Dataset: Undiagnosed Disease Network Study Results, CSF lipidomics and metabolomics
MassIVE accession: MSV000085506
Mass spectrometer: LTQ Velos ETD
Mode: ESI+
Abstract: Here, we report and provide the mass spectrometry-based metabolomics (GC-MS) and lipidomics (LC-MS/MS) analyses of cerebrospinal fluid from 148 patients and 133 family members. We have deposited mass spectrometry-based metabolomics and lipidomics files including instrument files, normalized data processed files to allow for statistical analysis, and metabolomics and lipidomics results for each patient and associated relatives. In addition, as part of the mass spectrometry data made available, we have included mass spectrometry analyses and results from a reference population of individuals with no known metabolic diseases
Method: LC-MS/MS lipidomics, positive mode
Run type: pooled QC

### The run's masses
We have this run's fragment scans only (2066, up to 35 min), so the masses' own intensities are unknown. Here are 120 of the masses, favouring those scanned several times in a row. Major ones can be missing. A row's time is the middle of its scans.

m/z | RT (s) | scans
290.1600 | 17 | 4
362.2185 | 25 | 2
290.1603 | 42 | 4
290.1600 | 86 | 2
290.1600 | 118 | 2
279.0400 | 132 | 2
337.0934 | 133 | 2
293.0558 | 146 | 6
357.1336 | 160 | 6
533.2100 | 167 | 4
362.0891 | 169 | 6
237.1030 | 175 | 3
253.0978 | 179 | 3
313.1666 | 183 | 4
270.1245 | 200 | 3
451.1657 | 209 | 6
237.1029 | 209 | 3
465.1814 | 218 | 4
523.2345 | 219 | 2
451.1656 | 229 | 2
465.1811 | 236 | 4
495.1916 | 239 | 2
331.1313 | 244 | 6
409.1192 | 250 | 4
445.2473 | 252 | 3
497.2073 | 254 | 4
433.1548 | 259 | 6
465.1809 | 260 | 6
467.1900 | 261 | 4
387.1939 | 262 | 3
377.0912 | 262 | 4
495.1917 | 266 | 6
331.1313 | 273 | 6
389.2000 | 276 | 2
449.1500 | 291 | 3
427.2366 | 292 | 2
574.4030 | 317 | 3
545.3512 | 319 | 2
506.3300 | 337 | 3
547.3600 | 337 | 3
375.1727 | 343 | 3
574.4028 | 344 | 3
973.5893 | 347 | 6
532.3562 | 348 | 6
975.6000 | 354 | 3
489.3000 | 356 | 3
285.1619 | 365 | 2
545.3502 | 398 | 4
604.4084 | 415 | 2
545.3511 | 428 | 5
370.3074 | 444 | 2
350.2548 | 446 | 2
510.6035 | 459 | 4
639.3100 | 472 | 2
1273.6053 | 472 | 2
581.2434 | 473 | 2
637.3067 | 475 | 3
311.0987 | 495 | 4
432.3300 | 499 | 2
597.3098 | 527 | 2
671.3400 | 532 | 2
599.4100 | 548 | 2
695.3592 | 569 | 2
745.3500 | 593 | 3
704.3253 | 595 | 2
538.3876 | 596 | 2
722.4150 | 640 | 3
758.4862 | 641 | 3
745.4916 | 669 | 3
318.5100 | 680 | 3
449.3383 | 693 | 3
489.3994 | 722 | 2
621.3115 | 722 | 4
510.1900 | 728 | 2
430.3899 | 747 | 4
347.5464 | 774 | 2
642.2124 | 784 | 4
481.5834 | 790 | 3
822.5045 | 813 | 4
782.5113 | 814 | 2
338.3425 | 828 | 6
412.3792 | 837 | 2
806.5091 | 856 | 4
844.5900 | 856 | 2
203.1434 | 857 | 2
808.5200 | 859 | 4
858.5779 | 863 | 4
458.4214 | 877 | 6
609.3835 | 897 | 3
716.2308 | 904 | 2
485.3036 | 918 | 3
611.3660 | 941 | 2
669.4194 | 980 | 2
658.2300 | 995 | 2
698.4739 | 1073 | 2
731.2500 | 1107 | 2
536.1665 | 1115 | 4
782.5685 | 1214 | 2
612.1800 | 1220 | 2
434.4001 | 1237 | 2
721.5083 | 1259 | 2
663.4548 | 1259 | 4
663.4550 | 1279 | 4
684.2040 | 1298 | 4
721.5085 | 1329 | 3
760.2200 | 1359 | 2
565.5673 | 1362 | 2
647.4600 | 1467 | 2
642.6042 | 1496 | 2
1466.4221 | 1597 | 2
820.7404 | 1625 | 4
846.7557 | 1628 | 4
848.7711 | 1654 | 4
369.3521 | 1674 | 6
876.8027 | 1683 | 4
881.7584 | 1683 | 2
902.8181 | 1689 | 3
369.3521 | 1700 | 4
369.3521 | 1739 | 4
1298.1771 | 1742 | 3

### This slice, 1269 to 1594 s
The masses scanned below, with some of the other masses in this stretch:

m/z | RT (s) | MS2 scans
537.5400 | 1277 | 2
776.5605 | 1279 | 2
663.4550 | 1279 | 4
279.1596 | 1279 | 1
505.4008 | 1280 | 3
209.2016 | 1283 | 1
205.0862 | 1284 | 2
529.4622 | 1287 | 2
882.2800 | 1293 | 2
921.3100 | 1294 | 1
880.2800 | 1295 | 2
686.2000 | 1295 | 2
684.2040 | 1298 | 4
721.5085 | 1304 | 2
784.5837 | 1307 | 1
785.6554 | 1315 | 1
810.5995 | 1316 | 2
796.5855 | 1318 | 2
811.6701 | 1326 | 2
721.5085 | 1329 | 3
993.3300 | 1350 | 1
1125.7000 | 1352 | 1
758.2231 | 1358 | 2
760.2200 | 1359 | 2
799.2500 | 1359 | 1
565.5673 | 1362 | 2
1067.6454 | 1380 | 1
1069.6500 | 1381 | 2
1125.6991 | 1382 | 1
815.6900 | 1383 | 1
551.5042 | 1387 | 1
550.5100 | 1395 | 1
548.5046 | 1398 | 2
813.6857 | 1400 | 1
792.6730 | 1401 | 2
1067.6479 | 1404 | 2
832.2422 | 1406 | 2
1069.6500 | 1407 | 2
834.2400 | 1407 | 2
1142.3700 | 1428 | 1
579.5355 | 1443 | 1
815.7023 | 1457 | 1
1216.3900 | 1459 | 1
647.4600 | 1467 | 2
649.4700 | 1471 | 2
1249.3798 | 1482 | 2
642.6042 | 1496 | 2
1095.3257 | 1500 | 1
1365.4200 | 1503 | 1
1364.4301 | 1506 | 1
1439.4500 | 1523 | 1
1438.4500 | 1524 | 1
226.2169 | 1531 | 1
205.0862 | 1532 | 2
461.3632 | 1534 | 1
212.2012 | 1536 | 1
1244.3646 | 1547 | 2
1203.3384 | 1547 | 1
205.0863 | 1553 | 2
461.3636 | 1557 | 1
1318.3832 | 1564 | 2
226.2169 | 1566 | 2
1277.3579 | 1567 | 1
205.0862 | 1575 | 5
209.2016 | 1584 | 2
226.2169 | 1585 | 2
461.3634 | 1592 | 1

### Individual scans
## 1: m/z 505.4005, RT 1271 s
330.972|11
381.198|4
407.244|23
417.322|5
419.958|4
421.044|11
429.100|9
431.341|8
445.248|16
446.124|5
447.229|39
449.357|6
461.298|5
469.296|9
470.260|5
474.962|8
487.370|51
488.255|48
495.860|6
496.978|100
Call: Ion formula probably C30H53N2O4+. This scan alone may not settle the call.

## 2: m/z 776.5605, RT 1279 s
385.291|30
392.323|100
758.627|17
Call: Likely the lipid PE 40:5 (C45H80NO8P, [M+H-H2O]+). This scan alone may not settle the call.
Peaks: 385.291 C29H37+

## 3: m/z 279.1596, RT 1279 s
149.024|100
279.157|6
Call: Likely formula C16H22O4 ([M+H]+, ion C16H23O4+).
Peaks: 279.157 precursor; 149.024 C8H5O3+
Candidates for C16H22O4 [M+H]+, with the chance of each: Dibutyl phthalate, CCCCOC(=O)c1ccccc1C(=O)OCCCC 0.27; Diisobutyl phthalate, CC(C)COC(=O)c1ccccc1C(=O)OCC(C)C 0.07; Octyl hydrogen phthalate, CCCCCCCCOC(=O)c1ccccc1C(=O)O 0.07; not listed 0.59

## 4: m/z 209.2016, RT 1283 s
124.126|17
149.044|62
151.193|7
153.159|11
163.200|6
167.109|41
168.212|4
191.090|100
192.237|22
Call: Composition C13H25N2+; not identified further. This scan alone may not settle the call.

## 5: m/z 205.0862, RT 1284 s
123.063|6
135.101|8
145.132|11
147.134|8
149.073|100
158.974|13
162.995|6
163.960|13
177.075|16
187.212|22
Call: Composition C12H13O3+; not identified further. This scan alone may not settle the call. Much of the strong signal is not assigned to this ion.

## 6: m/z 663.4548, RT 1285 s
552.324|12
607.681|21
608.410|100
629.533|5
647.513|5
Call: Composition C42H64O4P+; not identified further. This scan alone may not settle the call.

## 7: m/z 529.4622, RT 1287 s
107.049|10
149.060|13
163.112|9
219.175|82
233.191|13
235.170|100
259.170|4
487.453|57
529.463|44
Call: Ion formula probably C35H61O3+.
Peaks: 529.463 precursor; 487.453 C33H59O2+ (C2H2O lost); 259.170 C17H23O2+; 235.170 C15H23O2+; 233.191 C16H25O+; 219.175 C15H23O+; 163.112 C11H15O+; 149.060 C9H9O2+; 107.049 C7H7O+
Candidates for C35H60O3 [M+H]+, with the chance of each: CCCCCCCCCCCCCCCCCCOC(=O)C=Cc1cc(C(C)(C)C)c(O)c(C(C)(C)C)c1 0.12; not listed 0.88

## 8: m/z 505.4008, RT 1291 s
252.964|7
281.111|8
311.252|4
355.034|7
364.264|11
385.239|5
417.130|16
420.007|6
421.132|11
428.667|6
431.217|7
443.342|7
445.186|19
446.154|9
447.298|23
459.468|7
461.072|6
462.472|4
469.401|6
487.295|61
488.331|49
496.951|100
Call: Ion formula probably C30H53N2O4+. This scan alone may not settle the call. Much of the strong signal is not assigned to this ion.

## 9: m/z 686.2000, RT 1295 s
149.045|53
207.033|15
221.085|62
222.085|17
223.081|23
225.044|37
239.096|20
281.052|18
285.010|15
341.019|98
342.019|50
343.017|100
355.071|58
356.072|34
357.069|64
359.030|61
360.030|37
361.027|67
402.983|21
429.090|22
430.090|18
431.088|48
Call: By mass alone: 149.045 C5H9O5+. Formula: undetermined. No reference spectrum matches.

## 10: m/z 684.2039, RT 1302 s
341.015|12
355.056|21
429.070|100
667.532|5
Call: Reads as siloxane background ion. This scan alone may not settle the call.

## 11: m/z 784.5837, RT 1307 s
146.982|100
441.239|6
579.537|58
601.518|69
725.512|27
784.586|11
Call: Ion formula probably C42H84NNaO8P+. Class: Glycerophospholipids.
Peaks: 784.586 precursor; 725.512 C39H75NaO8P+ (C3H9N lost); 601.518 C37H70NaO4+; 579.537 C37H71O4+; 441.239 C21H39NaO6P+; 146.982 C2H5NaO4P+

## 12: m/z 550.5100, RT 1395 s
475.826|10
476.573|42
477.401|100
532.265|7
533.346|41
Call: Ion formula probably C35H66NO3+. What was isolated is the M+2 isotope of that ion.

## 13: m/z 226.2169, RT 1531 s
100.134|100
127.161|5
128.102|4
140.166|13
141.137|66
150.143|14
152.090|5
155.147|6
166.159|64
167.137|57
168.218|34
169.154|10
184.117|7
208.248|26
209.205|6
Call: Ion formula probably C14H28NO+. This scan alone may not settle the call.

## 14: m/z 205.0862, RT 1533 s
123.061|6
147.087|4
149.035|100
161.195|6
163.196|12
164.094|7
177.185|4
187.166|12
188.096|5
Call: Ion formula probably C12H13O3+. This scan alone may not settle the call. Much of the strong signal is not assigned to this ion.

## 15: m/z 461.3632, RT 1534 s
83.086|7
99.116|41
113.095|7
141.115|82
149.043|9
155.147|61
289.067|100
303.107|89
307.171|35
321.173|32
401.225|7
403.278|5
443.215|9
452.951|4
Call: Composition C29H49O4+; not identified further. This scan alone may not settle the call. Much of the strong signal is not assigned to this ion.

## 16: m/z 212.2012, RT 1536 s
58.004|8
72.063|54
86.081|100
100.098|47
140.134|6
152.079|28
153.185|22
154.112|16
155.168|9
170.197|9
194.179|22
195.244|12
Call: Ion formula probably C13H26NO+. This scan alone may not settle the call. Much of the strong signal is not assigned to this ion.

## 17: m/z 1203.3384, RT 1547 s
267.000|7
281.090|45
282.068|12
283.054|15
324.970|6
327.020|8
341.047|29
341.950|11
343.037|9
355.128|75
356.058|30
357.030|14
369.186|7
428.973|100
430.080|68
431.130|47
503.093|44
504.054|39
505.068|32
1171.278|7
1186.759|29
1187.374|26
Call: Reads as siloxane background ion. This scan alone may not settle the call.

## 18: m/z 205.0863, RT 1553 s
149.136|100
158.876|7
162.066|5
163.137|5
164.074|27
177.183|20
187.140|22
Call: Ion formula probably C12H13O3+. This scan alone may not settle the call. Much of the strong signal is not assigned to this ion.

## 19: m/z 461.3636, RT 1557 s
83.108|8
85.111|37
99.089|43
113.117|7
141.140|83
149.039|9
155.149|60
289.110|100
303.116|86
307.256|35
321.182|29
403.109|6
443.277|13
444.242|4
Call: Composition C29H49O4+; not identified further. This scan alone may not settle the call. Much of the strong signal is not assigned to this ion.

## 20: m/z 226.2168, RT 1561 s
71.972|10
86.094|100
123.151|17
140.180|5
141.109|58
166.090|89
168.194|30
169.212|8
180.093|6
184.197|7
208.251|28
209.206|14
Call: Ion formula probably C14H28NO+. This scan alone may not settle the call. Much of the strong signal is not assigned to this ion.

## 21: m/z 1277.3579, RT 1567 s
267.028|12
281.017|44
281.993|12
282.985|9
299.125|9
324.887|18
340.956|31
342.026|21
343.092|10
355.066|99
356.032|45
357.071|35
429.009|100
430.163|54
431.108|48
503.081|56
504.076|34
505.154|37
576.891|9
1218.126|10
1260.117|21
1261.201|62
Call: Reads as siloxane background ion. This scan alone may not settle the call.

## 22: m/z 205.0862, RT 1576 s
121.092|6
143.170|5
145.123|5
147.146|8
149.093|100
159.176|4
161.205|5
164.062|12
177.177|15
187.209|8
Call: Ion formula probably C12H13O3+. This scan alone may not settle the call. Much of the strong signal is not assigned to this ion.

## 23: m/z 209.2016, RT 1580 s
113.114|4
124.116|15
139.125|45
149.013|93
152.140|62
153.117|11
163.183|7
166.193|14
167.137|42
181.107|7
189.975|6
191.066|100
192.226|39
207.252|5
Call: Composition C13H25N2+; not identified further. This scan alone may not settle the call.

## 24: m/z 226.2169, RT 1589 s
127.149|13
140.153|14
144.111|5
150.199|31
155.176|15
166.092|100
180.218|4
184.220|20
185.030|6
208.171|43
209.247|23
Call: Ion formula probably C14H28NO+. This scan alone may not settle the call.

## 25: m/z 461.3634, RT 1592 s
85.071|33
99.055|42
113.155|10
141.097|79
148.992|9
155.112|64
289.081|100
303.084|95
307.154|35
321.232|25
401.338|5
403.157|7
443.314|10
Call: Ion formula probably C29H49O4+. This scan alone may not settle the call. Much of the strong signal is not assigned to this ion.

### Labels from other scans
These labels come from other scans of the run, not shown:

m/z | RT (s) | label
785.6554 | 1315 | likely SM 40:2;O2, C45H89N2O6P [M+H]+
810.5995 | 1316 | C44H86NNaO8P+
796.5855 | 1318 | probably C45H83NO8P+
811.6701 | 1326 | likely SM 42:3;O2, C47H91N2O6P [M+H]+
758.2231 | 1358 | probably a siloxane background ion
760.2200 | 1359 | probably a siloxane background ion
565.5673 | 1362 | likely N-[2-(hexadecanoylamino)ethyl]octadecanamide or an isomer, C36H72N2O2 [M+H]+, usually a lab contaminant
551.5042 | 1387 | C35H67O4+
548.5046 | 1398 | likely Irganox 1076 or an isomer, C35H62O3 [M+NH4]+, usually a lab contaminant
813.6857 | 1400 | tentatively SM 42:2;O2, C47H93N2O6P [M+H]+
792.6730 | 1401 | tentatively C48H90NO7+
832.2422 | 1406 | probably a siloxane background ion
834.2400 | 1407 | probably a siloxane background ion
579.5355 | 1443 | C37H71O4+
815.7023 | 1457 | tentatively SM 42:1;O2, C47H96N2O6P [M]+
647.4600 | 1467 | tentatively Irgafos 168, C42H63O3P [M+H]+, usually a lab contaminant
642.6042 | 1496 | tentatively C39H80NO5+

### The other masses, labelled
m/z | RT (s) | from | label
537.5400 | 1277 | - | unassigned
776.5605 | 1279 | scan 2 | likely PE 40:5, C45H80NO8P [M+H-H2O]+
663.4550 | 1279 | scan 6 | probably C42H64O4P+
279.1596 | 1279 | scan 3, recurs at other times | probably C16H22O4 [M+H]+ (perhaps background, or a peak's tail)
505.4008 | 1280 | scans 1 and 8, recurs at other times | tentatively C30H53N2O4+ (perhaps background, or a peak's tail)
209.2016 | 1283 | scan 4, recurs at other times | probably C13H25N2+ (perhaps background, or a peak's tail)
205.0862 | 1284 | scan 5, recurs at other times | probably C12H13O3+ (the spectrum may be mixed) (perhaps background, or a peak's tail)
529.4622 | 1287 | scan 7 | tentatively C35H61O3+
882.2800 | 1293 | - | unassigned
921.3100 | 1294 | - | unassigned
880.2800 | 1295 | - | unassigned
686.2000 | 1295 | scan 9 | unassigned
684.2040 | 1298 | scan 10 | probably a siloxane background ion
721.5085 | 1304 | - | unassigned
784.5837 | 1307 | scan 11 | tentatively C42H84NNaO8P+
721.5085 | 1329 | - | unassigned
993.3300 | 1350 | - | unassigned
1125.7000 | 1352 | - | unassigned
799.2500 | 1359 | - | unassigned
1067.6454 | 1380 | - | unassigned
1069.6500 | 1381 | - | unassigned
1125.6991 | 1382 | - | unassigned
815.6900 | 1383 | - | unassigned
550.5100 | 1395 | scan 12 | perhaps an isotope peak of C35H66NO3+
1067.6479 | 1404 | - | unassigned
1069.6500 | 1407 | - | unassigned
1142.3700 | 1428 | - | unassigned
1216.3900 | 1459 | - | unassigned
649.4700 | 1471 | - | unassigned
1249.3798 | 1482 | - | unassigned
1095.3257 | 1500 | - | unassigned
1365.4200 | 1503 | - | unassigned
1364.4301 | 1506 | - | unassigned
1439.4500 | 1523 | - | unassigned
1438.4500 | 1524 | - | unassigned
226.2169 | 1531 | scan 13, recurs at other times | tentatively C14H28NO+ (perhaps background, or a peak's tail)
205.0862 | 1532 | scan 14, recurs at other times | tentatively C12H13O3+ (the spectrum may be mixed) (perhaps background, or a peak's tail)
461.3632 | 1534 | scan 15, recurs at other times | probably C29H49O4+ (the spectrum may be mixed) (perhaps background, or a peak's tail)
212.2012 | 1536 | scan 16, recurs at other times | tentatively C13H26NO+ (the spectrum may be mixed) (perhaps background, or a peak's tail)
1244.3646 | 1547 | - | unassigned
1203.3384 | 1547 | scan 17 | probably a siloxane background ion
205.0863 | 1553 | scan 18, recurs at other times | tentatively C12H13O3+ (the spectrum may be mixed) (perhaps background, or a peak's tail)
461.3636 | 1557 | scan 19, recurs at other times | probably C29H49O4+ (the spectrum may be mixed) (perhaps background, or a peak's tail)
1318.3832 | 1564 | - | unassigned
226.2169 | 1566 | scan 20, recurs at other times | tentatively C14H28NO+ (the spectrum may be mixed) (perhaps background, or a peak's tail)
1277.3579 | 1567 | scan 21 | probably a siloxane background ion
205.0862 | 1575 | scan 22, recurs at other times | tentatively C12H13O3+ (the spectrum may be mixed) (perhaps background, or a peak's tail)
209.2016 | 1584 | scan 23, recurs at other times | probably C13H25N2+ (perhaps background, or a peak's tail)
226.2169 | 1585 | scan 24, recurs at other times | tentatively C14H28NO+ (perhaps background, or a peak's tail)
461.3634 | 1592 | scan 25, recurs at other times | tentatively C29H49O4+ (the spectrum may be mixed) (perhaps background, or a peak's tail)